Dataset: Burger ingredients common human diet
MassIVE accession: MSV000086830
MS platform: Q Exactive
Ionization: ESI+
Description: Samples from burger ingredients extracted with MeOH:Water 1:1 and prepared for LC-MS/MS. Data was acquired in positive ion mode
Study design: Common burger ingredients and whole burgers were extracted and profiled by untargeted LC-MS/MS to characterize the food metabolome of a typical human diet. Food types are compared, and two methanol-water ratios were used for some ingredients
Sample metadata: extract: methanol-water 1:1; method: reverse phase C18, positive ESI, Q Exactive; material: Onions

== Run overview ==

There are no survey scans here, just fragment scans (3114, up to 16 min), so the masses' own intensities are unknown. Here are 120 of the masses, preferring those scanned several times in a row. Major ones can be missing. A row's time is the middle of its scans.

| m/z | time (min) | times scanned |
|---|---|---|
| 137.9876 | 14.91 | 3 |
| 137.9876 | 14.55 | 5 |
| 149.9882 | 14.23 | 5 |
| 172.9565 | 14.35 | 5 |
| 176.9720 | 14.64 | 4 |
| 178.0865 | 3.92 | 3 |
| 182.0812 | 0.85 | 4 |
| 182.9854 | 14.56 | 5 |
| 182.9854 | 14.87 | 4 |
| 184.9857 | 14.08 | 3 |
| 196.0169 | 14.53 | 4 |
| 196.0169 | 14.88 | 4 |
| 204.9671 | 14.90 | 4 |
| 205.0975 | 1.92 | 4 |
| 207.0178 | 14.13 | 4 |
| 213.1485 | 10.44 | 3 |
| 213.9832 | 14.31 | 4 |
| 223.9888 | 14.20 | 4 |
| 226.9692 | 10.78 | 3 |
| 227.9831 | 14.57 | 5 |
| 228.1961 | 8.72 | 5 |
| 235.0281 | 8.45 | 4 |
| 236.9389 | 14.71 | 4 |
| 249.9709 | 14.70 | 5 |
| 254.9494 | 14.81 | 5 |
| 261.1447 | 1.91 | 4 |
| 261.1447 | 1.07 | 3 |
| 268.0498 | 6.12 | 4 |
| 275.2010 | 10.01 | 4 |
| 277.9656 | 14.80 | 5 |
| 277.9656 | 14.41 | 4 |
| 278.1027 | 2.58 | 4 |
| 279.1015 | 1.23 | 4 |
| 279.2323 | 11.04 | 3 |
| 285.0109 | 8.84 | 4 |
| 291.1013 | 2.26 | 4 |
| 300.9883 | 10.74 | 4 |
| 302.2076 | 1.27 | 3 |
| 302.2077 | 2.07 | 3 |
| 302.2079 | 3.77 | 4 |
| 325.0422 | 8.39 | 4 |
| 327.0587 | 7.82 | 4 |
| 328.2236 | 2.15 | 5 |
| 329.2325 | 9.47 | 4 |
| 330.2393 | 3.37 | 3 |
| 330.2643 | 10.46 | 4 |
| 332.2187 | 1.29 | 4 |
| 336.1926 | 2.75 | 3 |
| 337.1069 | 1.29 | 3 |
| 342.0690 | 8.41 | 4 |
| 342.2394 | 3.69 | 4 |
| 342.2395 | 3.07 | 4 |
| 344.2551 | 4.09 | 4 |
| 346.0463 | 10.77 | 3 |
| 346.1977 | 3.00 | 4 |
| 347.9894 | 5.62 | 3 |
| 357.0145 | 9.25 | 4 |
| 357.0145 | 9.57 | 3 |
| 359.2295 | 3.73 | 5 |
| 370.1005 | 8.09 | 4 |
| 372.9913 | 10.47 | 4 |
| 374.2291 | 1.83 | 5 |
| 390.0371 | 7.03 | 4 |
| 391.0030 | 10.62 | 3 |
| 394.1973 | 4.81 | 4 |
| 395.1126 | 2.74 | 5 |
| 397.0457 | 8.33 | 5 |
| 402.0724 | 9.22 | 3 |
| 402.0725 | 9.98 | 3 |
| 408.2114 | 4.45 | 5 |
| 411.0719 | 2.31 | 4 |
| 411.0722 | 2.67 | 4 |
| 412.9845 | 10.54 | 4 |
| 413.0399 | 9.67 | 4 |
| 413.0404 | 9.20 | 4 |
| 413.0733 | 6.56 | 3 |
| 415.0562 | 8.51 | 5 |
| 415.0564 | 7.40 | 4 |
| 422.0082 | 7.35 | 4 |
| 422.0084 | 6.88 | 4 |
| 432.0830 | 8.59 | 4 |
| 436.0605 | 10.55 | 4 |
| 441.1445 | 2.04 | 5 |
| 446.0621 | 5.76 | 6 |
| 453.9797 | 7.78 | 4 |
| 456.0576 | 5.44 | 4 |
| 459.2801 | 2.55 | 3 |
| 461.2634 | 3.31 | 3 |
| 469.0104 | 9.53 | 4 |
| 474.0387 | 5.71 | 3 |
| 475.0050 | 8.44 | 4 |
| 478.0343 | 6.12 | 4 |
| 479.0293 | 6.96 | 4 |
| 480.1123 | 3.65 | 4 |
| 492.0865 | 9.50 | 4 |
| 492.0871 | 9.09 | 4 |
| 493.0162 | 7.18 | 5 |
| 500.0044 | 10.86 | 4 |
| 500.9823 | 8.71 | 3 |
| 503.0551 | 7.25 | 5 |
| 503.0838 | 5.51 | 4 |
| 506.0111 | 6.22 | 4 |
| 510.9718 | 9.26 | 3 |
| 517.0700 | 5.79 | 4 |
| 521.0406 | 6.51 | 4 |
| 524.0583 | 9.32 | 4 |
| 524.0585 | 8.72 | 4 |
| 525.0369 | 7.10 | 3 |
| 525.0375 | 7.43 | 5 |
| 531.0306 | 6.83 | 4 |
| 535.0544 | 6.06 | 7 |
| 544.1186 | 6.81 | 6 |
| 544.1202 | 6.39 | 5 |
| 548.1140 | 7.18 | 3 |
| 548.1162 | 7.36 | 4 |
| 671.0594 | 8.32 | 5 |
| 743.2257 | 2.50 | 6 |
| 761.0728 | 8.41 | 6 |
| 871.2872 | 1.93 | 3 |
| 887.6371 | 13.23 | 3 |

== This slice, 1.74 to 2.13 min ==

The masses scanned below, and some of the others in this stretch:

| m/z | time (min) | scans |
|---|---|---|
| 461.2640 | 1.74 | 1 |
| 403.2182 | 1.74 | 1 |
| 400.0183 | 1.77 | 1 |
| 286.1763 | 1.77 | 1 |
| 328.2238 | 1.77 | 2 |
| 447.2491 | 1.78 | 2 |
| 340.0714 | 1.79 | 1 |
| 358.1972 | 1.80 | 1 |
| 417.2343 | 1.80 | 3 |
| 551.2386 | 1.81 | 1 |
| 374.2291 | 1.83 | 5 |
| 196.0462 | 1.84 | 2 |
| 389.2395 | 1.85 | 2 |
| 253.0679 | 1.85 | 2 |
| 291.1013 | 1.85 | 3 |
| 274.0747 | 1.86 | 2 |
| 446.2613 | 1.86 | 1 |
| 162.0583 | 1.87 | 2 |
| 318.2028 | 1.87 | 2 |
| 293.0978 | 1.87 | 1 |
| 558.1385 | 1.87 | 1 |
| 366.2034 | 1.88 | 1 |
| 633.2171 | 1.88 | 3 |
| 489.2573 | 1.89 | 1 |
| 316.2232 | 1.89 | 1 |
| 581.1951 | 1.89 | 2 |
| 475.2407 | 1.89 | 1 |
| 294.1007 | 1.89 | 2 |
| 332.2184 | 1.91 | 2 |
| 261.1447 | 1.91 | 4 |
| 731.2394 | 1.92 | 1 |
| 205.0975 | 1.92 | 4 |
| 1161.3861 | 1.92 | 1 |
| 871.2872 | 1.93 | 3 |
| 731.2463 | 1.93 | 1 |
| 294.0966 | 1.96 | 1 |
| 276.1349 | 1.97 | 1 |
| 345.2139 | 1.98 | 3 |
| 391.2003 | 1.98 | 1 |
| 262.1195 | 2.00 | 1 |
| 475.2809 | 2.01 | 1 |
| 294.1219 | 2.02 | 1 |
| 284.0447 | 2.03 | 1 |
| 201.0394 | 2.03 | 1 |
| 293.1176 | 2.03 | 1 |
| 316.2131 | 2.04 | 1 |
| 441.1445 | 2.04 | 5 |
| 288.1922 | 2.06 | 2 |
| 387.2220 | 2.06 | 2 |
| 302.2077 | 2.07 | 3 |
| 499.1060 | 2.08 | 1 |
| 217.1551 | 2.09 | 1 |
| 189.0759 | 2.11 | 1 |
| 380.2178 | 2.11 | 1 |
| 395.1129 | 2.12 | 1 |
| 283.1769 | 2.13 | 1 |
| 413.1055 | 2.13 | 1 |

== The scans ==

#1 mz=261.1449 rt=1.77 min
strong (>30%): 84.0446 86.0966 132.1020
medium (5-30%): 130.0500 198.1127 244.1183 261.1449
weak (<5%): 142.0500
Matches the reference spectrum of gamma-Glutamylleucine. Formula C11H20N2O5, ion [M+H]+, structure CC(C)CC(NC(=O)CCC(N)C(=O)O)C(=O)O. Isomers are not excluded. (Organic acids and derivatives > Carboxylic acids and derivatives).
Assigned peaks:
m/z 84.0446 C4H6NO+
m/z 86.0966 C5H12N+
m/z 130.0500 C5H8NO3+
m/z 132.1020 C6H14NO2+
m/z 142.0500 C6H8NO3+
m/z 198.1127 C10H16NO3+ (CH5NO2 lost)
m/z 244.1183 C11H18NO5+ (NH3 lost)
m/z 261.1449 precursor

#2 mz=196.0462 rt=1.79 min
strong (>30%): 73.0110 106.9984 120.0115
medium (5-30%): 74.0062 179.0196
Likely formula C6H13NO2S2 ([M+H]+, ion C6H14NO2S2+). (p = 0.98). Class: Carboxylic acids and derivatives.
Assigned peaks:
m/z 73.0110 C3H5S+
m/z 74.0062 C2H4NS+
m/z 106.9984 C3H7S2+ (C3H7NO2 lost)
m/z 120.0115 C3H6NO2S+ (C3H8S lost)
m/z 179.0196 C6H11O2S2+ (NH3 lost)
Chance of each structure for C6H13NO2S2 [M+H]+:
CCCSSCC(N)C(=O)O: 46%
2-amino-3-(propan-2-yldisulfanyl)propanoic acid, CC(C)SSCC(N)C(=O)O: 6%
not listed: 48%

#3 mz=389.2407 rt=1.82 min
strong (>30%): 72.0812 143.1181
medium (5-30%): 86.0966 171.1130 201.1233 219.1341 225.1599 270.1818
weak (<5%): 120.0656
Likely formula C17H32N4O6 ([M+H]+, ion C17H33N4O6+). (p = 1.00). Class: Polypeptides.
Assigned peaks:
m/z 72.0812 C4H10N+
m/z 86.0966 C5H12N+
m/z 120.0656 C4H10NO3+
m/z 143.1181 C7H15N2O+
m/z 171.1130 C8H15N2O2+
m/z 201.1233 C9H17N2O3+
m/z 219.1341 C9H19N2O4+
m/z 225.1599 C12H21N2O2+
m/z 270.1818 C13H24N3O3+
Chance of each structure for C17H32N4O6 [M+H]+:
CCC(C)C(NC(=O)CN)C(=O)NC(C(=O)NC(C(=O)O)C(C)O)C(C)C (in silico): 13%
not listed: 87%

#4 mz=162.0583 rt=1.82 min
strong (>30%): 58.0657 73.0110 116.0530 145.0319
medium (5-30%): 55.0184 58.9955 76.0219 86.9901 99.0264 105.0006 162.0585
The ion is C6H12NO2S+. (p = 1.00). Class: Carboxylic acids and derivatives.
Assigned peaks:
m/z 55.0184 C3H3O+
m/z 58.0657 C3H8N+
m/z 58.9955 C2H3S+
m/z 73.0110 C3H5S+ (C3H7NO2 lost)
m/z 76.0219 C2H6NS+ (C4H6O2 lost)
m/z 86.9901 C3H3OS+ (C3H9NO lost)
m/z 99.0264 C5H7S+ (CH5NO2 lost)
m/z 105.0006 C3H5O2S+ (C3H7N lost)
m/z 116.0530 C5H10NS+ (CH2O2 lost)
m/z 145.0319 C6H9O2S+ (NH3 lost)
m/z 162.0585 precursor

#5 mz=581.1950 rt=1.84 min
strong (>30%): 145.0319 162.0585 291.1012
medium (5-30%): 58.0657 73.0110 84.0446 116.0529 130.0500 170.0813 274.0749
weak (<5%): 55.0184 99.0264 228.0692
The ion is C22H37N4O10S2+. (p = 0.95). Class: Carboxylic acids and derivatives.
Assigned peaks:
m/z 55.0184 C3H3O+
m/z 58.0657 C3H8N+
m/z 73.0110 C3H5S+
m/z 84.0446 C4H6NO+
m/z 99.0264 C5H7S+
m/z 116.0529 C5H10NS+
m/z 130.0500 C5H8NO3+
m/z 145.0319 C6H9O2S+
m/z 162.0585 C6H12NO2S+
m/z 170.0813 C8H12NO3+
m/z 274.0749 C11H16NO5S+

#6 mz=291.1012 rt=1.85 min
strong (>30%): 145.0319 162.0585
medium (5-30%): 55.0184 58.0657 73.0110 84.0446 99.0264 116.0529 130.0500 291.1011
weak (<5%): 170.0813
The ion is C11H19N2O5S+. (p = 1.00). Class: Carboxylic acids and derivatives.
Assigned peaks:
m/z 55.0184 C3H3O+
m/z 58.0657 C3H8N+
m/z 73.0110 C3H5S+
m/z 84.0446 C4H6NO+
m/z 99.0264 C5H7S+
m/z 116.0529 C5H10NS+
m/z 130.0500 C5H8NO3+
m/z 145.0319 C6H9O2S+
m/z 162.0585 C6H12NO2S+
m/z 291.1011 precursor

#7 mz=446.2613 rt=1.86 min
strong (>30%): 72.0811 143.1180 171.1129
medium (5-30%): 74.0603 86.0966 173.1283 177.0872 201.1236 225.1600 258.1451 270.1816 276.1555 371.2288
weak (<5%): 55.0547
Likely formula C19H35N5O7 ([M+H]+, ion C19H36N5O7+). (p = 0.99).
Assigned peaks:
m/z 72.0811 C4H10N+
m/z 74.0603 C3H8NO+
m/z 86.0966 C5H12N+
m/z 143.1180 C7H15N2O+
m/z 171.1129 C8H15N2O2+
m/z 173.1283 C8H17N2O2+
m/z 177.0872 C6H13N2O4+
m/z 201.1236 C9H17N2O3+
m/z 225.1600 C12H21N2O2+
m/z 258.1451 C11H20N3O4+
m/z 270.1816 C13H24N3O3+
m/z 276.1555 C11H22N3O5+
m/z 371.2288 C17H31N4O5+ (C2H5NO2 lost)
Chance of each structure for C19H35N5O7 [M+H]+:
CC(N)C(=O)NC(C(=O)NC(C(=O)NC(C(=O)NCC(=O)O)C(C)O)C(C)C)C(C)C: 18%
CC(C)CC(NC(=O)CN)C(=O)NC(C(=O)NC(C(=O)NCC(=O)O)C(C)O)C(C)C (in silico): 6%
not listed: 76%

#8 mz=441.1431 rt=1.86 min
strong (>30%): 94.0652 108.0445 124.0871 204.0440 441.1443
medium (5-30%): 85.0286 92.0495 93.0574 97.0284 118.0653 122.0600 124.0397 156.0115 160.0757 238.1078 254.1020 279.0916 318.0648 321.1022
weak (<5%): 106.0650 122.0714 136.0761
Likely Cc1cc(C)nc(NS(=O)(=O)c2ccc(NC3OC(CO)C(O)C(O)C3O)cc2)n1 (C18H24N4O7S, [M+H]+). (p = 0.72). Class: Benzene and substituted derivatives.
Assigned peaks:
m/z 85.0286 C4H5O2+
m/z 92.0495 C6H6N+
m/z 94.0652 C6H8N+
m/z 97.0284 C5H5O2+
m/z 106.0650 C7H8N+
m/z 108.0445 C6H6NO+
m/z 118.0653 C8H8N+
m/z 122.0600 C7H8NO+
m/z 122.0714 C6H8N3+
m/z 124.0397 C6H6NO2+
m/z 124.0871 C6H10N3+
m/z 136.0761 C8H10NO+
m/z 156.0115 C6H6NO2S+
m/z 160.0757 C10H10NO+
m/z 238.1078 C12H16NO4+
m/z 254.1020 C12H16NO5+
m/z 279.0916 C12H15N4O2S+
m/z 318.0648 C12H16NO7S+
m/z 321.1022 C14H17N4O3S+
m/z 441.1443 precursor
Chance of each structure for C18H24N4O7S [M+H]+:
Cc1cc(C)nc(NS(=O)(=O)c2ccc(NC3OC(CO)C(O)C(O)C3O)cc2)n1: 72%
not listed: 28%

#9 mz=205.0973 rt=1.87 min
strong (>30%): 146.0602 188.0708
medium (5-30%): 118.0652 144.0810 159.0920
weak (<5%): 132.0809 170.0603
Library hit: Tryptophan; C11H12N2O2; [M+H]+; NC(Cc1c[nH]c2ccccc12)C(=O)O. The isomer O=C(O)CNCc1c[nH]c2ccccc12 fits about as well.
Assigned peaks:
m/z 118.0652 C8H8N+ (C3H5NO2 lost)
m/z 132.0809 C9H10N+ (C2H3NO2 lost)
m/z 144.0810 C10H10N+ (CH3NO2 lost)
m/z 146.0602 C9H8NO+ (C2H5NO lost)
m/z 159.0920 C10H11N2+ (CH2O2 lost)
m/z 170.0603 C11H8NO+ (H2O + NH3 lost)
m/z 188.0708 C11H10NO2+ (NH3 lost)

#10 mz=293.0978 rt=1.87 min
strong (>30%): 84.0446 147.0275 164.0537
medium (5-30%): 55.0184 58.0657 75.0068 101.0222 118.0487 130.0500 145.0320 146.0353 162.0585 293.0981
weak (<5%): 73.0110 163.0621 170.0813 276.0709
By mass alone: 130.0500 C5H8NO3+, 84.0446 C4H6NO+, 58.0657 C3H8N+, 55.0184 C3H3O+.

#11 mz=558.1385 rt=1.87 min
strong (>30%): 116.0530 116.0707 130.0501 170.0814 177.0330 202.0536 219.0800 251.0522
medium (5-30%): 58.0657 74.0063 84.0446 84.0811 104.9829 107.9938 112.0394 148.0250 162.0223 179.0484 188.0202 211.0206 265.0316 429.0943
By mass alone: 170.0814 C8H12NO3+, 130.0501 C5H8NO3+, 116.0707 C5H10NO2+, 112.0394 C5H6NO2+, 84.0811 C5H10N+, 84.0446 C4H6NO+, 58.0657 C3H8N+.

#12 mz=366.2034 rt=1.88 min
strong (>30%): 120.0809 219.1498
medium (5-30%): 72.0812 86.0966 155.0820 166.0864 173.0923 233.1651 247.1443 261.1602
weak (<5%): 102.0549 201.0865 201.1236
Likely formula C18H27N3O5 ([M+H]+, ion C18H28N3O5+). (p = 1.00).
Assigned peaks:
m/z 72.0812 C4H10N+
m/z 86.0966 C5H12N+
m/z 120.0809 C8H10N+
m/z 155.0820 C7H11N2O2+
m/z 166.0864 C9H12NO2+
m/z 173.0923 C7H13N2O3+
m/z 219.1498 C13H19N2O+
m/z 233.1651 C14H21N2O+
m/z 247.1443 C14H19N2O2+
m/z 261.1602 C15H21N2O2+

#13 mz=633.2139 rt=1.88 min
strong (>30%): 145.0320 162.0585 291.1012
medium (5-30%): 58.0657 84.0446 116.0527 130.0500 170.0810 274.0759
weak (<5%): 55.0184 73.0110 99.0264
By mass alone: 130.0500 C5H8NO3+, 84.0446 C4H6NO+, 58.0657 C3H8N+.

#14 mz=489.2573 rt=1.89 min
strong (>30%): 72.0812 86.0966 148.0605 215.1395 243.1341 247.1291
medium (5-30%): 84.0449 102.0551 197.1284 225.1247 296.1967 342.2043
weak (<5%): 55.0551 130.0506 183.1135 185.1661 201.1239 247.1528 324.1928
Likely formula C21H36N4O9 ([M+H]+, ion C21H37N4O9+). (p = 0.99). Class: Polypeptides.
Assigned peaks:
m/z 72.0812 C4H10N+
m/z 84.0449 C4H6NO+
m/z 86.0966 C5H12N+
m/z 102.0551 C4H8NO2+
m/z 130.0506 C5H8NO3+
m/z 148.0605 C5H10NO4+
m/z 185.1661 C10H21N2O+
m/z 197.1284 C10H17N2O2+
m/z 215.1395 C10H19N2O3+
m/z 243.1341 C11H19N2O4+
m/z 247.1291 C10H19N2O5+
m/z 296.1967 C15H26N3O3+
m/z 324.1928 C16H26N3O4+
Chance of each structure for C21H36N4O9 [M+H]+:
CC(C)CC(NC(=O)C(N)CCC(=O)O)C(=O)NC(C(=O)NC(CCC(=O)O)C(=O)O)C(C)C (in silico): 6%
CCC(C)C(NC(=O)C(N)CCC(=O)O)C(=O)NC(C(=O)NC(CCC(=O)O)C(=O)O)C(C)C (in silico): 4%
not listed: 90%

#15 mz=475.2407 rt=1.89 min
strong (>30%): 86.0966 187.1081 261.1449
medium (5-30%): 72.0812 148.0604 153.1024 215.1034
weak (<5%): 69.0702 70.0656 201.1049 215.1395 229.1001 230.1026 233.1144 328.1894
Likely formula C20H34N4O9 ([M+H]+, ion C20H35N4O9+). (p = 0.94).
Assigned peaks:
m/z 70.0656 C4H8N+
m/z 72.0812 C4H10N+
m/z 86.0966 C5H12N+
m/z 148.0604 C5H10NO4+
m/z 153.1024 C8H13N2O+
m/z 187.1081 C8H15N2O3+
m/z 215.1034 C9H15N2O4+
m/z 261.1449 C11H21N2O5+

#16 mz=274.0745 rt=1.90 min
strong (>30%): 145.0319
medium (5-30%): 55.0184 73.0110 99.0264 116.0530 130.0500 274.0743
The ion is C11H16NO5S+. (p = 0.99).
Assigned peaks:
m/z 55.0184 C3H3O+
m/z 73.0110 C3H5S+
m/z 99.0264 C5H7S+
m/z 116.0530 C5H10NS+
m/z 130.0500 C5H8NO3+
m/z 145.0319 C6H9O2S+
m/z 274.0743 precursor
Chance of each structure for C11H15NO5S [M+H]+:
C=CCSCC(NC(=O)C1CCC(=O)O1)C(=O)O (in silico): 13%
C=CCSCC(NC(=O)CCC(=O)C=O)C(=O)O (in silico): 3%
not listed: 84%

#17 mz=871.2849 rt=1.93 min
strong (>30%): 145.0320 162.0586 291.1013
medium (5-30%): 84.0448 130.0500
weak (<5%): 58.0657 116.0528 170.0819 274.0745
By mass alone: 130.0500 C5H8NO3+, 84.0448 C4H6NO+.

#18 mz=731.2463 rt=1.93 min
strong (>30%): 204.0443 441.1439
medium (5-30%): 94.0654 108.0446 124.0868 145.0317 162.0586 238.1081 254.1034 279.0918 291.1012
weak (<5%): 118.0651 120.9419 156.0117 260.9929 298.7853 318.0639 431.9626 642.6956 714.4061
Formula candidates: C31H39N8O11S+, score 0.09. By mass alone: 124.0868 C6H10N3+, 108.0446 C6H6NO+, 94.0654 C6H8N+.

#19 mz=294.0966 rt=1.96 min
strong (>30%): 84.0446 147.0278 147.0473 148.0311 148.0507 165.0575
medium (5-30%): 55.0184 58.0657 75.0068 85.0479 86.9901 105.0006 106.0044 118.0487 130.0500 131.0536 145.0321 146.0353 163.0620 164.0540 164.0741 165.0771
By mass alone: 130.0500 C5H8NO3+, 84.0446 C4H6NO+, 58.0657 C3H8N+, 55.0184 C3H3O+.

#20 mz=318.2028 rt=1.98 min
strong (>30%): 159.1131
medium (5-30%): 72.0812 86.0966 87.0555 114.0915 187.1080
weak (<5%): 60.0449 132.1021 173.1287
Likely formula C14H27N3O5 ([M+H]+, ion C14H28N3O5+). (p = 1.00). Class: Carboxylic acids and derivatives.
Assigned peaks:
m/z 60.0449 C2H6NO+
m/z 72.0812 C4H10N+
m/z 86.0966 C5H12N+
m/z 87.0555 C3H7N2O+
m/z 114.0915 C6H12NO+
m/z 132.1021 C6H14NO2+
m/z 159.1131 C7H15N2O2+
m/z 173.1287 C8H17N2O2+
m/z 187.1080 C8H15N2O3+
Chance of each structure for C14H27N3O5 [M+H]+:
Ser-Val-Leu, CC(C)CC(NC(=O)C(NC(=O)C(N)CO)C(C)C)C(=O)O: 15%
Ser-Val-Ile, CCC(C)C(NC(=O)C(NC(=O)C(N)CO)C(C)C)C(=O)O: 12%
not listed: 73%

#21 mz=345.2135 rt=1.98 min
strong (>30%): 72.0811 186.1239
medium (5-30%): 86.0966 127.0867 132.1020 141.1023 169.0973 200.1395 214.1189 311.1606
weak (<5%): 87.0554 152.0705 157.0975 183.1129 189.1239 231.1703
Likely formula C15H28N4O5 ([M+H]+, ion C15H29N4O5+). (p = 0.99).
Assigned peaks:
m/z 72.0811 C4H10N+
m/z 86.0966 C5H12N+
m/z 87.0554 C3H7N2O+
m/z 127.0867 C6H11N2O+
m/z 132.1020 C6H14NO2+
m/z 141.1023 C7H13N2O+
m/z 152.0705 C8H10NO2+
m/z 169.0973 C8H13N2O2+
m/z 186.1239 C8H16N3O2+
m/z 200.1395 C9H18N3O2+
m/z 214.1189 C9H16N3O3+
Chance of each structure for C15H28N4O5 [M+H]+:
Asn-Val-Ile, CCC(C)C(NC(=O)C(NC(=O)C(N)CC(N)=O)C(C)C)C(=O)O: 11%
Asn-Val-Leu, CC(C)CC(NC(=O)C(NC(=O)C(N)CC(N)=O)C(C)C)C(=O)O: 5%
not listed: 84%

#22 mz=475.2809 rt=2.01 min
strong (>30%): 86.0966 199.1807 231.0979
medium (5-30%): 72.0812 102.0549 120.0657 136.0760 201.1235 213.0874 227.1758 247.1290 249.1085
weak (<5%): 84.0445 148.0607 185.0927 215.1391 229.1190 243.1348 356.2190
Formula candidates: C26H39N2O6+, score 0.87. The first would be C26H38N2O6 as [M+H]+. Under C26H39N2O6+: assigned ions: 249.1085 C9H17N2O6+, 247.1290 C10H19N2O5+, 243.1348 C11H19N2O4+, 231.0979 C9H15N2O5+, 229.1190 C10H17N2O4+, 227.1758 C12H23N2O2+, 215.1391 C10H19N2O3+, 213.0874 C9H13N2O4+, 201.1235 C9H17N2O3+, 199.1807 C11H23N2O+, 148.0607 C5H10NO4+, 136.0760 C8H10NO+, 120.0657 C4H10NO3+, 102.0549 C4H8NO2+, 86.0966 C5H12N+, 84.0445 C4H6NO+, 72.0812 C4H10N+.

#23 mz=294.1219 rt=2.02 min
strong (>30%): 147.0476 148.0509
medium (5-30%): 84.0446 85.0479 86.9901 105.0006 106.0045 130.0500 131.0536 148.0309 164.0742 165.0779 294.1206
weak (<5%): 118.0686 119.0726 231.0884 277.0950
By mass alone: 130.0500 C5H8NO3+, 84.0446 C4H6NO+.

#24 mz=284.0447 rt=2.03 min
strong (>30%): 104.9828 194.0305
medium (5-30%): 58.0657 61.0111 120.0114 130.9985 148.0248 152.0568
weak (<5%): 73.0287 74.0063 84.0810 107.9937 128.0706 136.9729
Tentative composition C9H18NO3S3+. (p = 0.60). Class: Carboxylic acids and derivatives.
Assigned peaks:
m/z 58.0657 C3H8N+
m/z 61.0111 C2H5S+
m/z 73.0287 C3H5O2+
m/z 84.0810 C5H10N+
m/z 104.9828 C3H5S2+
m/z 120.0114 C3H6NO2S+
m/z 130.9985 C5H7S2+
m/z 148.0248 C5H10NS2+
m/z 152.0568 C5H14NS2+
m/z 194.0305 C6H12NO2S2+ (C3H6OS lost)
Chance of each structure for C9H17NO3S3 [M+H]+:
C=CC[S+]([O-])C(CC)SSCC(N)C(=O)O (in silico): 11%
C=CCS(=O)CCCSSCC(N)C(=O)O (in silico): 4%
not listed: 85%

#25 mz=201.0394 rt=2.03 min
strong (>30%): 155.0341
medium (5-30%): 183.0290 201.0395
Likely formula C8H8O6 ([M+H]+, ion C8H9O6+). (p = 0.96).
Assigned peaks:
m/z 155.0341 C7H7O4+ (CH2O2 lost)
m/z 183.0290 C8H7O5+ (H2O lost)
m/z 201.0395 precursor

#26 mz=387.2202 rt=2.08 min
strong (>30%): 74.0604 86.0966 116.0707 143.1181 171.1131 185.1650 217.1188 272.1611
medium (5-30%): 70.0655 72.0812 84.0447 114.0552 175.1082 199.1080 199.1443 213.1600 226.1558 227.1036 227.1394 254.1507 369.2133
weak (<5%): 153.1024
By mass alone: 171.1131 C8H15N2O2+, 143.1181 C7H15N2O+, 116.0707 C5H10NO2+, 114.0552 C5H8NO2+, 86.0966 C5H12N+, 84.0447 C4H6NO+, 74.0604 C3H8NO+, 72.0812 C4H10N+, 70.0655 C4H8N+.

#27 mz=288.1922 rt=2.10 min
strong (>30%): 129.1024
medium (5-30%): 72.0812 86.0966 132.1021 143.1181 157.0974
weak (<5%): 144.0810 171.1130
Likely formula C13H25N3O4 ([M+H]+, ion C13H26N3O4+). (p = 0.99). Class: Carboxylic acids and derivatives.
Assigned peaks:
m/z 72.0812 C4H10N+
m/z 86.0966 C5H12N+
m/z 129.1024 C6H13N2O+
m/z 132.1021 C6H14NO2+
m/z 143.1181 C7H15N2O+
m/z 144.0810 C10H10N+
m/z 157.0974 C7H13N2O2+
m/z 171.1130 C8H15N2O2+
Chance of each structure for C13H25N3O4 [M+H]+:
Gly-Val-Leu, CC(C)CC(NC(=O)C(NC(=O)CN)C(C)C)C(=O)O: 32%
Gly-Val-Ile, CCC(C)C(NC(=O)C(NC(=O)CN)C(C)C)C(=O)O: 7%
not listed: 61%

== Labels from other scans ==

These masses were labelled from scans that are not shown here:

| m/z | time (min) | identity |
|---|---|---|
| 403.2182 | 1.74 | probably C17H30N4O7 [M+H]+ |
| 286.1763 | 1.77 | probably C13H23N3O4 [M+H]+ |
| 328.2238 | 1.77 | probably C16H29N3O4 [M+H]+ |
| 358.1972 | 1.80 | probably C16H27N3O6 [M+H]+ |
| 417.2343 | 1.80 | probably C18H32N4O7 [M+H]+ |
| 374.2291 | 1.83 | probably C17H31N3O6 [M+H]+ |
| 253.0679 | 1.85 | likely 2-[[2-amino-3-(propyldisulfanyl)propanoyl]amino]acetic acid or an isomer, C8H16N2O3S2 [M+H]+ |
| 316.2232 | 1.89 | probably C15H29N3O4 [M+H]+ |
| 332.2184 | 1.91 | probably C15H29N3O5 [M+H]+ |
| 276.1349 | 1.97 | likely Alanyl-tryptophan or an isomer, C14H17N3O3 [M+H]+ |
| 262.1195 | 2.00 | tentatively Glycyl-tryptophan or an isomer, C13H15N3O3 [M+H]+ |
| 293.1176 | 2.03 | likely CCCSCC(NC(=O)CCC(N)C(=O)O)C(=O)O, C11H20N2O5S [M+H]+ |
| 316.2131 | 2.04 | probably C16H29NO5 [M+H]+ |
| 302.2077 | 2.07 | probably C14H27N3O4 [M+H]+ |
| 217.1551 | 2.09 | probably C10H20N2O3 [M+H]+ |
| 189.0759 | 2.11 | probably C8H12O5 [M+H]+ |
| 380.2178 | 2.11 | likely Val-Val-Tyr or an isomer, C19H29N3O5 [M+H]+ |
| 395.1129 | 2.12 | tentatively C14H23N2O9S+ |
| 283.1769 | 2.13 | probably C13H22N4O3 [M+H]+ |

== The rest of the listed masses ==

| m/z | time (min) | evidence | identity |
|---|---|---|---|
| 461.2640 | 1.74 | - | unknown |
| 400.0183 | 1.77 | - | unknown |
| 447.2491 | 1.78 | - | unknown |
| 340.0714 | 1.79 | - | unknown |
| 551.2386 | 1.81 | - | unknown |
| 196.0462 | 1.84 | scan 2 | probably C6H13NO2S2 [M+H]+ |
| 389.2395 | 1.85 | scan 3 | probably C17H32N4O6 [M+H]+ |
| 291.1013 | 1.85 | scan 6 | C11H19N2O5S+ |
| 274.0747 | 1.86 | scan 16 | C11H16NO5S+ |
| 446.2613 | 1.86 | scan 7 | probably C19H35N5O7 [M+H]+ |
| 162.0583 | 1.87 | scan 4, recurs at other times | C6H12NO2S+ (perhaps background, or a peak's tail) |
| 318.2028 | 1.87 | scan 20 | probably C14H27N3O5 [M+H]+ |
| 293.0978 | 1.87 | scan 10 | unknown |
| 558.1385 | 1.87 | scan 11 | unknown |
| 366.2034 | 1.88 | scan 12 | probably C18H27N3O5 [M+H]+ |
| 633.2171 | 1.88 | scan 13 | unknown |
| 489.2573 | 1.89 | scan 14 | probably C21H36N4O9 [M+H]+ |
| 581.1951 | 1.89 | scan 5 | C22H37N4O10S2+ |
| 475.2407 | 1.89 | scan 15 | probably C20H34N4O9 [M+H]+ |
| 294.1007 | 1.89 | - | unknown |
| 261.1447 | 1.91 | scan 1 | putatively gamma-Glutamylleucine or an isomer, C11H20N2O5 [M+H]+ |
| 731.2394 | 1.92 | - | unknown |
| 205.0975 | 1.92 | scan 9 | putatively Tryptophan or an isomer, C11H12N2O2 [M+H]+ |
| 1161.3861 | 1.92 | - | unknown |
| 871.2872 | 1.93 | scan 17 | unknown |
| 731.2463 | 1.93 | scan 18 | unknown |
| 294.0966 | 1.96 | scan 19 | unknown |
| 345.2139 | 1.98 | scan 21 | probably C15H28N4O5 [M+H]+ |
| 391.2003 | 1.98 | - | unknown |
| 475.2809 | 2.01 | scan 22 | unknown |
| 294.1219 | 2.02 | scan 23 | unknown |
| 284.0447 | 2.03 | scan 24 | tentatively C9H18NO3S3+ |
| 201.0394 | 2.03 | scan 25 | probably C8H8O6 [M+H]+ |
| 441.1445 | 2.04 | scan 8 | likely Cc1cc(C)nc(NS(=O)(=O)c2ccc(NC3OC(CO)C(O)C(O)C3O)cc2)n1, C18H24N4O7S [M+H]+ |
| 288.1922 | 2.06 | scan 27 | probably C13H25N3O4 [M+H]+ |
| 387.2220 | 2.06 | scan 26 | unknown |
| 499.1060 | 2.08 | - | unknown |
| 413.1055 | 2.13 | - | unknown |